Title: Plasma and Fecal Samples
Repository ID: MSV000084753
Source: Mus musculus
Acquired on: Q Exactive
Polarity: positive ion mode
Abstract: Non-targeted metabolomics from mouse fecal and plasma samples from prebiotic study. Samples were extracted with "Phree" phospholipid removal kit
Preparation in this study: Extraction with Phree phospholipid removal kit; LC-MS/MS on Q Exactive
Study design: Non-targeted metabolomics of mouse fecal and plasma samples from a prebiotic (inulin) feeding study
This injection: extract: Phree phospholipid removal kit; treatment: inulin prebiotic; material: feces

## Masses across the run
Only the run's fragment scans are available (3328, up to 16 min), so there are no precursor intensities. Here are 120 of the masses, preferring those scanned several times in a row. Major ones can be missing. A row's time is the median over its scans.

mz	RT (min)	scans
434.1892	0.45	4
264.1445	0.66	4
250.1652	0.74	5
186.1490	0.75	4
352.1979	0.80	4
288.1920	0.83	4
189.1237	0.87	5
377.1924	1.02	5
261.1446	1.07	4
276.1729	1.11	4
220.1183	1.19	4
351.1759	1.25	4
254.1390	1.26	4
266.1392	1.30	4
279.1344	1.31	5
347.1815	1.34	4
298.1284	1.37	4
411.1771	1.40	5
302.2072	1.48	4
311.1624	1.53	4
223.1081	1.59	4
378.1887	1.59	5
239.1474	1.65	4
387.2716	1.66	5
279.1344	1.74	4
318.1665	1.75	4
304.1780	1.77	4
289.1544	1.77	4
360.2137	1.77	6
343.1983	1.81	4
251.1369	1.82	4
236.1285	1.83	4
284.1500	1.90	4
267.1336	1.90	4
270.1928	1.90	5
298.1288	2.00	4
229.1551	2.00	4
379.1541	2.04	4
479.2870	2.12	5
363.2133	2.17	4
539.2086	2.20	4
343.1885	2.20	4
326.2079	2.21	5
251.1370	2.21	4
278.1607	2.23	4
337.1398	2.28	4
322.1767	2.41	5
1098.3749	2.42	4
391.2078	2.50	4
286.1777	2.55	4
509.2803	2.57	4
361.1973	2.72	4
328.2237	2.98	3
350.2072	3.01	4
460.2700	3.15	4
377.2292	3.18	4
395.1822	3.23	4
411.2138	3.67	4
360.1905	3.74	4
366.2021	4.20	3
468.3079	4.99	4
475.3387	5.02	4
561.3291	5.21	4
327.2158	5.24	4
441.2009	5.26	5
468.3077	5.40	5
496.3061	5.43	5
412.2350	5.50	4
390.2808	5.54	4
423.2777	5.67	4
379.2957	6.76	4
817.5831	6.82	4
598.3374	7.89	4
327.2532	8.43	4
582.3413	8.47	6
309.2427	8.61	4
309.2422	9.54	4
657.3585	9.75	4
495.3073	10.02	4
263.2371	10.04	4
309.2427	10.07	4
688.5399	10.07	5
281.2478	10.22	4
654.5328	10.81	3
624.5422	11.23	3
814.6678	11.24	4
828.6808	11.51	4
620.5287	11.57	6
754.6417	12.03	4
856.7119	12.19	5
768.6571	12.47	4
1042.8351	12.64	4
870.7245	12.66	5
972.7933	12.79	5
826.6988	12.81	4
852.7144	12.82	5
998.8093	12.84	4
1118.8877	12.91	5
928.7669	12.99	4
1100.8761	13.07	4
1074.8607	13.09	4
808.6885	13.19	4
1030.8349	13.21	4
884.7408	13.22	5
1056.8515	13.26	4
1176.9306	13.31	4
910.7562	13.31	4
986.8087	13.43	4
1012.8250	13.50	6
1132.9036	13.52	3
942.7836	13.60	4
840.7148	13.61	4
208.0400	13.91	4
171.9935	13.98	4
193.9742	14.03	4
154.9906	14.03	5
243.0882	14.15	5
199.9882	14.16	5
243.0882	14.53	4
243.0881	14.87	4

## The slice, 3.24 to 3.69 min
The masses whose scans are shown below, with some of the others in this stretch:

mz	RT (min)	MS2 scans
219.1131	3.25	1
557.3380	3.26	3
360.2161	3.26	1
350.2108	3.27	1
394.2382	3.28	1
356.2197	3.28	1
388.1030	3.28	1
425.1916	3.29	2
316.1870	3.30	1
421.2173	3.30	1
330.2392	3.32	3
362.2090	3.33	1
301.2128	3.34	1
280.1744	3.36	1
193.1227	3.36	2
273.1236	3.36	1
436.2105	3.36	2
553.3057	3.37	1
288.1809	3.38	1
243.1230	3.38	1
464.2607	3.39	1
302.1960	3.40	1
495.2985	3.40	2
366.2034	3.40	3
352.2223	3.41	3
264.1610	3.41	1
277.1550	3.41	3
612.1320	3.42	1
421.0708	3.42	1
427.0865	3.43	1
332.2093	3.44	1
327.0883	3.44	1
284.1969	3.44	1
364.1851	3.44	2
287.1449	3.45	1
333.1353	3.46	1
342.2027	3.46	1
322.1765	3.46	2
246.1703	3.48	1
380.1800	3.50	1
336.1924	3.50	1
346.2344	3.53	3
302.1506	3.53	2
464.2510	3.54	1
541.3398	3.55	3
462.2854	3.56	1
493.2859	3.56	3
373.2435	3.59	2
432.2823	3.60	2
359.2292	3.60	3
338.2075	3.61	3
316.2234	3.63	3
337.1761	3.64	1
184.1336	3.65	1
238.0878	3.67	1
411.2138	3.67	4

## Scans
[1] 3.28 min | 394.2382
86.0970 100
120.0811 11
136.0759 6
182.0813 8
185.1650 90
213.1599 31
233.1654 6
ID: Fragments with one fitting formula: 136.0759 C8H10NO+, 120.0811 C8H10N+, 86.0970 C5H12N+. Commonly read as 86.0970 (leucine or isoleucine immonium), though other structures fit.

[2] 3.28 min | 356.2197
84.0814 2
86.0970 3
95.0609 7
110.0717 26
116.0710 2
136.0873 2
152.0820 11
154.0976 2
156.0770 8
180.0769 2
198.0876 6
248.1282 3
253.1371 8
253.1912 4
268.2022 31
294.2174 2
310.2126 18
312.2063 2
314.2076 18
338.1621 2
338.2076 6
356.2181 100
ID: Tentative composition C17H30N3O5+.
Possible structures for C17H29N3O5 [M+H]+ (probability):
  N(alpha)-acetyl-N(tele)-(1,4-dihydroxynonan-3-yl)-histidine, CCCCCC(O)C(CCO)n1cnc(CC(NC(C)=O)C(=O)O)c1: 0.41
  not listed: 0.59
Peak assignments:
  84.0814 C5H10N+
  86.0970 C5H12N+
  95.0609 C5H7N2+
  110.0717 C5H8N3+
  116.0710 C5H10NO2+
  136.0873 C7H10N3+
  152.0820 C7H10N3O+
  154.0976 C7H12N3O+
  156.0770 C6H10N3O2+
  180.0769 C8H10N3O2+ loss of C9H20O3
  198.0876 C8H12N3O3+ loss of C9H18O2
  248.1282 C14H18NO3+
  253.1912 C14H25N2O2+ loss of C3H5NO3
  268.2022 C14H26N3O2+ loss of C3H4O3
  294.2174 C16H28N3O2+ loss of CH2O3
  310.2126 C16H28N3O3+ loss of CH2O2
  314.2076 C15H28N3O4+ loss of C2H2O
  338.2076 C17H28N3O4+ loss of H2O
  356.2181 C17H30N3O5+ (precursor)

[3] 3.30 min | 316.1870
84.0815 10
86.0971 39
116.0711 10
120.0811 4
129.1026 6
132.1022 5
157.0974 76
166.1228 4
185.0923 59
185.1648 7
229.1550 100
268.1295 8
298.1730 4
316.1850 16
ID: Ion C14H26N3O5+, likely [M+H]+ of C14H25N3O5; structure open.
Peak assignments:
  84.0815 C5H10N+
  86.0971 C5H12N+
  116.0711 C5H10NO2+
  120.0811 C8H10N+ loss of C6H16N2O5
  129.1026 C6H13N2O+ loss of C8H13NO4
  132.1022 C6H14NO2+ loss of C8H12N2O3
  157.0974 C7H13N2O2+ loss of C7H13NO3
  166.1228 C10H16NO+ loss of C4H10N2O4
  185.0923 C8H13N2O3+ loss of C6H13NO2
  185.1648 C10H21N2O+ loss of C4H5NO4
  229.1550 C11H21N2O3+ loss of C3H5NO2
  268.1295 C12H18N3O4+
  316.1850 C14H26N3O5+ (precursor)

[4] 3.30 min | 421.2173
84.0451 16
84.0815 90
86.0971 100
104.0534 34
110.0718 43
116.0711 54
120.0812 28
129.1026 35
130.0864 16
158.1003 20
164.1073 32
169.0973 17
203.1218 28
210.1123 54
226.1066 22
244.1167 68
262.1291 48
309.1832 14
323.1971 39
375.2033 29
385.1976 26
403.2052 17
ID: Tentative composition C18H33N2O9+. This scan alone may not settle the call.
Peak assignments:
  84.0451 C4H6NO+
  84.0815 C5H10N+
  86.0971 C5H12N+
  116.0711 C5H10NO2+
  120.0812 C8H10N+
  129.1026 C6H13N2O+
  130.0864 C6H12NO2+
  164.1073 C10H14NO+
  169.0973 C8H13N2O2+
  210.1123 C11H16NO3+
  262.1291 C11H20NO6+ loss of C7H13NO3
  323.1971 C17H27N2O4+
  385.1976 C18H29N2O7+ loss of 2 H2O

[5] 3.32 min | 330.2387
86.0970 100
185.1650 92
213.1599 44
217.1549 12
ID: [M+H]+ of C16H31N3O4; a weak lead is Ile-Val-Val, CCC(C)C(N)C(=O)NC(C(=O)NC(C(=O)O)C(C)C)C(C)C or something close to it. Likely class: Polypeptides.
Possible structures for C16H31N3O4 [M+H]+ (probability):
  Ile-Val-Val, CCC(C)C(N)C(=O)NC(C(=O)NC(C(=O)O)C(C)C)C(C)C: 0.22
  Leu-Val-Val, CC(C)CC(N)C(=O)NC(C(=O)NC(C(=O)O)C(C)C)C(C)C: 0.19
  Val-Leu-Val, CC(C)CC(NC(=O)C(N)C(C)C)C(=O)NC(C(=O)O)C(C)C: 0.03
  not listed: 0.56
Peak assignments:
  86.0970 C5H12N+
  185.1650 C10H21N2O+ loss of C6H11NO3
  213.1599 C11H21N2O2+ loss of C5H11NO2
  217.1549 C10H21N2O3+ loss of C6H11NO

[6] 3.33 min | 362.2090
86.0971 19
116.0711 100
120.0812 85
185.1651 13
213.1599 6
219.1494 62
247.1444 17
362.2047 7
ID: [M+H]+ of C19H27N3O4; a weak lead is Phe-Val-Pro, CC(C)C(NC(=O)C(N)Cc1ccccc1)C(=O)N1CCCC1C(=O)O or something close to it. Likely class: Carboxylic acids and derivatives.
Possible structures for C19H27N3O4 [M+H]+ (probability):
  Phe-Val-Pro, CC(C)C(NC(=O)C(N)Cc1ccccc1)C(=O)N1CCCC1C(=O)O: 0.09
  Val-Phe-Pro, CC(C)C(N)C(=O)NC(Cc1ccccc1)C(=O)N1CCCC1C(=O)O: 0.07
  not listed: 0.84
Peak assignments:
  86.0971 C5H12N+
  116.0711 C5H10NO2+
  120.0812 C8H10N+
  185.1651 C10H21N2O+ loss of C9H7NO3
  213.1599 C11H21N2O2+ loss of C8H7NO2
  219.1494 C13H19N2O+ loss of C6H9NO3
  247.1444 C14H19N2O2+ loss of C5H9NO2
  362.2047 C19H28N3O4+ (precursor)

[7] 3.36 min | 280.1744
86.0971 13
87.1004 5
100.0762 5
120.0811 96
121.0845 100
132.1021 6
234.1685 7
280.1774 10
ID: Ion C15H23N2O3+, likely [M+H]+ of C15H22N2O3; structure open. What was isolated is the M+1 isotope of that ion.

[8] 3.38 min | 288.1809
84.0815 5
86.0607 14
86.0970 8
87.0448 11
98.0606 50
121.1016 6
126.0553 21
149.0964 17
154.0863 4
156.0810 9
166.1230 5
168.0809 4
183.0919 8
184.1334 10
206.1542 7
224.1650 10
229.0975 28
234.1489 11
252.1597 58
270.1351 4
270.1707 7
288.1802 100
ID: Ion C14H26NO5+, likely [M+H]+ of C14H25NO5; structure open.
Peak assignments:
  84.0815 C5H10N+
  86.0607 C4H8NO+
  86.0970 C5H12N+
  87.0448 C4H7O2+
  98.0606 C5H8NO+ loss of C9H18O4
  121.1016 C9H13+ loss of C5H13NO5
  126.0553 C6H8NO2+ loss of C8H18O3
  149.0964 C10H13O+
  154.0863 C8H12NO2+ loss of C6H14O3
  156.0810 C11H10N+
  166.1230 C10H16NO+ loss of C4H10O4
  184.1334 C10H18NO2+ loss of C4H8O3
  206.1542 C13H20NO+
  224.1650 C13H22NO2+ loss of CH2O2 + H2O
  234.1489 C14H20NO2+ loss of 3 H2O
  252.1597 C14H22NO3+ loss of 2 H2O
  270.1707 C14H24NO4+ loss of H2O
  288.1802 C14H26NO5+ (precursor)

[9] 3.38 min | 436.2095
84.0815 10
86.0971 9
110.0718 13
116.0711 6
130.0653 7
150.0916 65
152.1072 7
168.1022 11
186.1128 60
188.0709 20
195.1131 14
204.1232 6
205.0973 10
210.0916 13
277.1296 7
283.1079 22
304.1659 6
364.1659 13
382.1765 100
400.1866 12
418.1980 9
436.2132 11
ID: Tentative composition C21H30N3O7+. Another ion of the same compound would help confirm this.
Peak assignments:
  84.0815 C5H10N+
  86.0971 C5H12N+
  110.0718 C5H8N3+
  116.0711 C5H10NO2+
  130.0653 C9H8N+
  150.0916 C9H12NO+
  152.1072 C9H14NO+
  168.1022 C9H14NO2+
  186.1128 C9H16NO3+
  188.0709 C11H10NO2+
  195.1131 C10H15N2O2+
  204.1232 C9H18NO4+
  205.0973 C11H13N2O2+
  210.0916 C14H12NO+
  277.1296 C12H21O7+ loss of C9H9N3
  304.1659 C16H22N3O3+ loss of C5H8O4
  364.1659 C21H22N3O3+
  382.1765 C21H24N3O4+ loss of 3 H2O
  400.1866 C21H26N3O5+ loss of 2 H2O
  418.1980 C21H28N3O6+ loss of H2O
  436.2132 C21H30N3O7+ (precursor)

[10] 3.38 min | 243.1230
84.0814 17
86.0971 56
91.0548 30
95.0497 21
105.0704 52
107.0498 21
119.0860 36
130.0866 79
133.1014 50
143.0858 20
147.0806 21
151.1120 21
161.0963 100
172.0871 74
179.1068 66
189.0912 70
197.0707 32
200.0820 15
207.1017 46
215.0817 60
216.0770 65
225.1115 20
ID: Losses from the precursor: H2O to 225.1115, 2 H2O to 207.1017, 3 H2O to 189.0912, CH2O2 + H2O to 179.1068. Fragments with one fitting formula: 172.0871 C10H10N3+, 133.1014 C10H13+, 119.0860 C9H11+, 107.0498 C7H7O+, 105.0704 C8H9+, 95.0497 C6H7O+, 91.0548 C7H7+, 86.0971 C5H12N+, 84.0814 C5H10N+. Commonly read as 91.0548 (benzyl or tropylium), 86.0971 (leucine or isoleucine immonium), 84.0814 (lysine or pipecolate immonium), though other structures fit.

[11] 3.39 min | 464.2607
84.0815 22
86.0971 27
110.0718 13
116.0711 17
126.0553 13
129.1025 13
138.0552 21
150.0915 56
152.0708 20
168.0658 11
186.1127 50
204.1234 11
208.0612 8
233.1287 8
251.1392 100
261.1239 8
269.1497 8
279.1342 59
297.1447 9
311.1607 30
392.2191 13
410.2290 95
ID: Losses from the precursor: 3 H2O to 410.2290. Fragments with one fitting formula: 138.0552 C7H8NO2+, 129.1025 C6H13N2O+, 126.0553 C6H8NO2+, 116.0711 C5H10NO2+, 86.0971 C5H12N+, 84.0815 C5H10N+. Commonly read as 86.0971 (leucine or isoleucine immonium), 84.0815 (lysine or pipecolate immonium), though other structures fit.

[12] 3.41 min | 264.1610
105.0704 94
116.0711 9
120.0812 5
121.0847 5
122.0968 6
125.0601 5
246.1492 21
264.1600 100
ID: Ion C15H22NO3+, likely [M+H]+ of C15H21NO3; structure open.
Possible structures for C15H21NO3 [M+H]+ (probability):
  O=C(O)C1CCC(O)C(NCCc2ccccc2)C1 (in silico): 0.07
  7-oxo-7-(2-phenylethylamino)heptanoic acid, O=C(O)CCCCCC(=O)NCCc1ccccc1 (in silico): 0.06
  not listed: 0.87
Peak assignments:
  105.0704 C8H9+ loss of C7H13NO3
  116.0711 C5H10NO2+ loss of C10H12O
  120.0812 C8H10N+ loss of C7H12O3
  122.0968 C8H12N+ loss of C7H10O3
  125.0601 C7H9O2+ loss of C8H13NO
  246.1492 C15H20NO2+ loss of H2O
  264.1600 C15H22NO3+ (precursor)

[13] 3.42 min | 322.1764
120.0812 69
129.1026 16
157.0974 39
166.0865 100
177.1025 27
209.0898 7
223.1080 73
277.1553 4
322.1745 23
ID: Likely Val-Gly-Phe, CC(C)C(N)C(=O)NCC(=O)NC(Cc1ccccc1)C(=O)O or a close isomer (C16H23N3O4, [M+H]+). Likely class: Polypeptides.
Peak assignments:
  120.0812 C8H10N+
  129.1026 C6H13N2O+ loss of C10H11NO3
  157.0974 C7H13N2O2+ loss of C9H11NO2
  166.0865 C9H12NO2+ loss of C7H12N2O2
  177.1025 C10H13N2O+ loss of C6H11NO3
  223.1080 C11H15N2O3+ loss of C5H9NO
  277.1553 C15H21N2O3+ loss of CH3NO
  322.1745 C16H24N3O4+ (precursor)

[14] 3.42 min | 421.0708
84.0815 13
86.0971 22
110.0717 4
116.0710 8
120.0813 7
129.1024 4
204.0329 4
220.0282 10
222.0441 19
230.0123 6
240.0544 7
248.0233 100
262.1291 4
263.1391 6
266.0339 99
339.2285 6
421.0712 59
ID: Candidate ion formulas, none certain: C18H17N2O8S+, score 0.65. Top candidate: [M+H]+ of C18H16N2O8S. If C18H17N2O8S+: fragments: 266.0339 C8H12NO7S+, 248.0233 C8H10NO6S+, 230.0123 C8H8NO5S+, 220.0282 C7H10NO5S+, 204.0329 C7H10NO4S+, 120.0813 C8H10N+, 116.0710 C5H10NO2+, 84.0815 C5H10N+.

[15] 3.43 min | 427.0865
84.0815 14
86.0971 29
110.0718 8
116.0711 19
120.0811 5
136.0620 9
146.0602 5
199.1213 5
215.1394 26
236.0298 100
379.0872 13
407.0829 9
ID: Fragments with one fitting formula: 136.0620 C5H6N5+, 116.0711 C5H10NO2+, 86.0971 C5H12N+, 84.0815 C5H10N+. Commonly read as 86.0971 (leucine or isoleucine immonium), though other structures fit.

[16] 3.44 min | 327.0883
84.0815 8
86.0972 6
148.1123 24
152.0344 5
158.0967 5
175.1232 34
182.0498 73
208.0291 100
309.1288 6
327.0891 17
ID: [M+H]+ of C11H14N6O4S; best candidate, uncertain: CSc1nc(NC(=O)NC(C(=O)O)C(C)O)c2[nH]cnc2n1.
Possible structures for C11H14N6O4S [M+H]+ (probability):
  CSc1nc(NC(=O)NC(C(=O)O)C(C)O)c2[nH]cnc2n1: 0.53
  not listed: 0.47
Peak assignments:
  84.0815 C5H10N+
  86.0972 C5H12N+
  152.0344 C7H6NO3+ loss of C4H9N5OS
  182.0498 C6H8N5S+ loss of C5H7NO4
  208.0291 C7H6N5OS+ loss of C4H9NO3
  327.0891 C11H15N6O4S+ (precursor)

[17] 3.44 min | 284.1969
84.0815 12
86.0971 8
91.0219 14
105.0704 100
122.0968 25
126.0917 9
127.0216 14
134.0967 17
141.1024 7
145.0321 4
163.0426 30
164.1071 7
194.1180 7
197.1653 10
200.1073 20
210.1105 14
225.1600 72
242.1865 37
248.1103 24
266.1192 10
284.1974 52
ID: Ion C14H26N3O3+, likely [M+H]+ of C14H25N3O3; structure open.
Peak assignments:
  84.0815 C5H10N+
  86.0971 C5H12N+ loss of C9H14N2O3
  105.0704 C8H9+ loss of C6H17N3O3
  122.0968 C8H12N+ loss of C6H14N2O3
  126.0917 C7H12NO+ loss of C7H14N2O2
  134.0967 C9H12N+ loss of C5H14N2O3
  141.1024 C7H13N2O+ loss of C7H13NO2
  164.1071 C10H14NO+ loss of C4H12N2O2
  194.1180 C11H16NO2+ loss of C3H10N2O
  197.1653 C11H21N2O+ loss of C3H5NO2
  225.1600 C12H21N2O2+ loss of C2H5NO
  242.1865 C12H24N3O2+ loss of C2H2O
  284.1974 C14H26N3O3+ (precursor)

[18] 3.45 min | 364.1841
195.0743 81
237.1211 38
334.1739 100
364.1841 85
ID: Tentative composition C16H27N3NaO5+.
Peak assignments:
  195.0743 C7H12N2NaO3+ loss of C9H15NO2
  237.1211 C10H18N2NaO3+ loss of C6H9NO2
  334.1739 C15H25N3NaO4+ loss of CH2O
  364.1841 C16H27N3NaO5+ (precursor)

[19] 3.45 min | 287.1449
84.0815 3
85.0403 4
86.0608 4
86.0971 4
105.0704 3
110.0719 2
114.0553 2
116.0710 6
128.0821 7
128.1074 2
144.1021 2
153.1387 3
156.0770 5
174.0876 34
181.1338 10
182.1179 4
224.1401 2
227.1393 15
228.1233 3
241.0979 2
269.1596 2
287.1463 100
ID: Fragments with one fitting formula: 174.0876 C6H12N3O3+, 156.0770 C6H10N3O2+, 128.0821 C5H10N3O+, 105.0704 C8H9+, 86.0971 C5H12N+, 86.0608 C4H8NO+, 85.0403 C3H5N2O+, 84.0815 C5H10N+.

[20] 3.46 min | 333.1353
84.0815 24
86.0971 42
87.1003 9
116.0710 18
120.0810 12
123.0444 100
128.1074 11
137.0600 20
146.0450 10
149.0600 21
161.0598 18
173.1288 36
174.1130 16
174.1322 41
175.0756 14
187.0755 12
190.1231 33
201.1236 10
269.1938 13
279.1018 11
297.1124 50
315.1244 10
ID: Losses from the precursor: H2O to 315.1244. Fragments with one fitting formula: 128.1074 C7H14NO+, 123.0444 C7H7O2+, 120.0810 C8H10N+, 116.0710 C5H10NO2+, 86.0971 C5H12N+, 84.0815 C5H10N+. Commonly read as 86.0971 (leucine or isoleucine immonium), 84.0815 (lysine or pipecolate immonium), though other structures fit. Candidate ion formulas, none certain: C10H27N2O6P2+, score 0.10.

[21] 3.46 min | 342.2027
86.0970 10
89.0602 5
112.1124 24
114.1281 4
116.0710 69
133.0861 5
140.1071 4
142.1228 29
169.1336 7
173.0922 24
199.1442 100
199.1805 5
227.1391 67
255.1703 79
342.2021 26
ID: Ion C16H28N3O5+, likely [M+H]+ of C16H27N3O5; structure open.
Peak assignments:
  86.0970 C5H12N+
  89.0602 C4H9O2+
  112.1124 C7H14N+
  114.1281 C7H16N+
  116.0710 C5H10NO2+
  133.0861 C6H13O3+
  140.1071 C8H14NO+
  142.1228 C8H16NO+
  169.1336 C9H17N2O+ loss of C7H11NO4
  173.0922 C7H13N2O3+ loss of C9H15NO2
  199.1442 C10H19N2O2+ loss of C6H9NO3
  199.1805 C11H23N2O+ loss of C5H5NO4
  227.1391 C11H19N2O3+ loss of C5H9NO2
  255.1703 C13H23N2O3+ loss of C3H5NO2
  342.2021 C16H28N3O5+ (precursor)

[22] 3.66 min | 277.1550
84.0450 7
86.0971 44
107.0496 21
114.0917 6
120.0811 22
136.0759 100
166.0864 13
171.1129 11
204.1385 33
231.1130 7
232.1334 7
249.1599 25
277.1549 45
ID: Composition C15H21N2O3+; not identified further. Likely class: Carboxylic acids and derivatives.
Possible structures (probability):
  Cyclo(Tyr-Leu), CC(C)CC1NC(=O)C(Cc2ccc(O)cc2)NC1=O as [M+H]+: 0.22
  CCC(C)C1NC(=O)C(Cc2ccc(O)cc2)NC1=O as [M+H]+: 0.21
  H-Leu-Tyr-OH, CC(C)CC(N)C(=O)NC(Cc1ccc(O)cc1)C(=O)O as [M+H-H2O]+: 0.03
  not listed: 0.54
Peak assignments:
  84.0450 C4H6NO+ loss of C11H15NO2
  86.0971 C5H12N+ loss of C10H9NO3
  107.0496 C7H7O+ loss of C8H14N2O2
  114.0917 C6H12NO+ loss of C9H9NO2
  120.0811 C8H10N+ loss of C7H11NO3
  136.0759 C8H10NO+ loss of C7H11NO2
  166.0864 C9H12NO2+ loss of C6H9NO
  171.1129 C8H15N2O2+ loss of C7H6O
  204.1385 C13H18NO+ loss of C2H3NO2
  231.1130 C13H15N2O2+ loss of C2H6O
  232.1334 C14H18NO2+ loss of CH3NO
  249.1599 C14H21N2O2+ loss of CO
  277.1549 C15H21N2O3+ (precursor)

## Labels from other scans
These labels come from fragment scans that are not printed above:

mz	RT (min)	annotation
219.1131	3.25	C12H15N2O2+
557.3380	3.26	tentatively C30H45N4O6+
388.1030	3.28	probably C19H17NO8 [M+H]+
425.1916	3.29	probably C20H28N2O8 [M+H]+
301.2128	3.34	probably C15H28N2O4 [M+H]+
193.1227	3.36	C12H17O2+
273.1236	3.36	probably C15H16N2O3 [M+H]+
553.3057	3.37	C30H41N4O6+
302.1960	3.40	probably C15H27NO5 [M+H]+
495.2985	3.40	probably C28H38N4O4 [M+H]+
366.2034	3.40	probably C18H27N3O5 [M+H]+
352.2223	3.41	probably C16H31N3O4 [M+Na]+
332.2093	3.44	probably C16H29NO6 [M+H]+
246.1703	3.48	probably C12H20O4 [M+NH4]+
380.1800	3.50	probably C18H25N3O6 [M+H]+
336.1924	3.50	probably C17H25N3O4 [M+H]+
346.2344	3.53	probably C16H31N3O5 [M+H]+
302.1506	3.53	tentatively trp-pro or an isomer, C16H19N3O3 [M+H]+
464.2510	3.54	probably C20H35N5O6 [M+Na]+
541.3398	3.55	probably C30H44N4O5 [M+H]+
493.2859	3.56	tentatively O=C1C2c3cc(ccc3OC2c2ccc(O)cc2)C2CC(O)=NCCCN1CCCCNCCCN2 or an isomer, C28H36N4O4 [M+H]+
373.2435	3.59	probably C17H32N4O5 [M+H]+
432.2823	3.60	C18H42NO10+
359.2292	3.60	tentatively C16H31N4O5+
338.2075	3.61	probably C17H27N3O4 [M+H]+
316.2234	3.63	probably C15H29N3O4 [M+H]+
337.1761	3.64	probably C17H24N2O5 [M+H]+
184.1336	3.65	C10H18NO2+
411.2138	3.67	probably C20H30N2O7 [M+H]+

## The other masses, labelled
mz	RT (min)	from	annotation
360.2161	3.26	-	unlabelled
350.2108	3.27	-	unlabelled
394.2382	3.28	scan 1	unlabelled
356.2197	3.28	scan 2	tentatively C17H30N3O5+
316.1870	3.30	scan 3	probably C14H25N3O5 [M+H]+
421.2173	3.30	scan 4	tentatively C18H33N2O9+
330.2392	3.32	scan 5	tentatively Ile-Val-Val or an isomer, C16H31N3O4 [M+H]+
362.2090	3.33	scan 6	tentatively Phe-Val-Pro or an isomer, C19H27N3O4 [M+H]+
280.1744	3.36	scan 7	perhaps an isotope peak of C15H23N2O3+
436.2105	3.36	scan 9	tentatively C21H30N3O7+
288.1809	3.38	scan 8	probably C14H25NO5 [M+H]+
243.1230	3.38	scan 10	unlabelled
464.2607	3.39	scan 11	unlabelled
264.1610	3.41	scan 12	probably C15H21NO3 [M+H]+
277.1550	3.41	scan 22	C15H21N2O3+
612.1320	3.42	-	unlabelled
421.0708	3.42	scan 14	unlabelled
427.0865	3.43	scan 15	unlabelled
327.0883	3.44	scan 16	tentatively CSc1nc(NC(=O)NC(C(=O)O)C(C)O)c2[nH]cnc2n1, C11H14N6O4S [M+H]+
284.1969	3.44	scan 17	probably C14H25N3O3 [M+H]+
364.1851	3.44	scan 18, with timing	probably [M+Na]+ of the molecule that gives 342.2027 (C16H27N3O5)
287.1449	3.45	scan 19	unlabelled
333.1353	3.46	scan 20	unlabelled
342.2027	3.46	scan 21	probably C16H27N3O5 [M+H]+
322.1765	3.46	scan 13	likely Val-Gly-Phe or an isomer, C16H23N3O4 [M+H]+
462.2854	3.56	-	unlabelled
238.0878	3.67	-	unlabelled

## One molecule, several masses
- At 3.46 min, 2 masses probably come from one molecule, C16H27N3O5: 342.2027 [M+H]+ and 364.1851 [M+Na]+.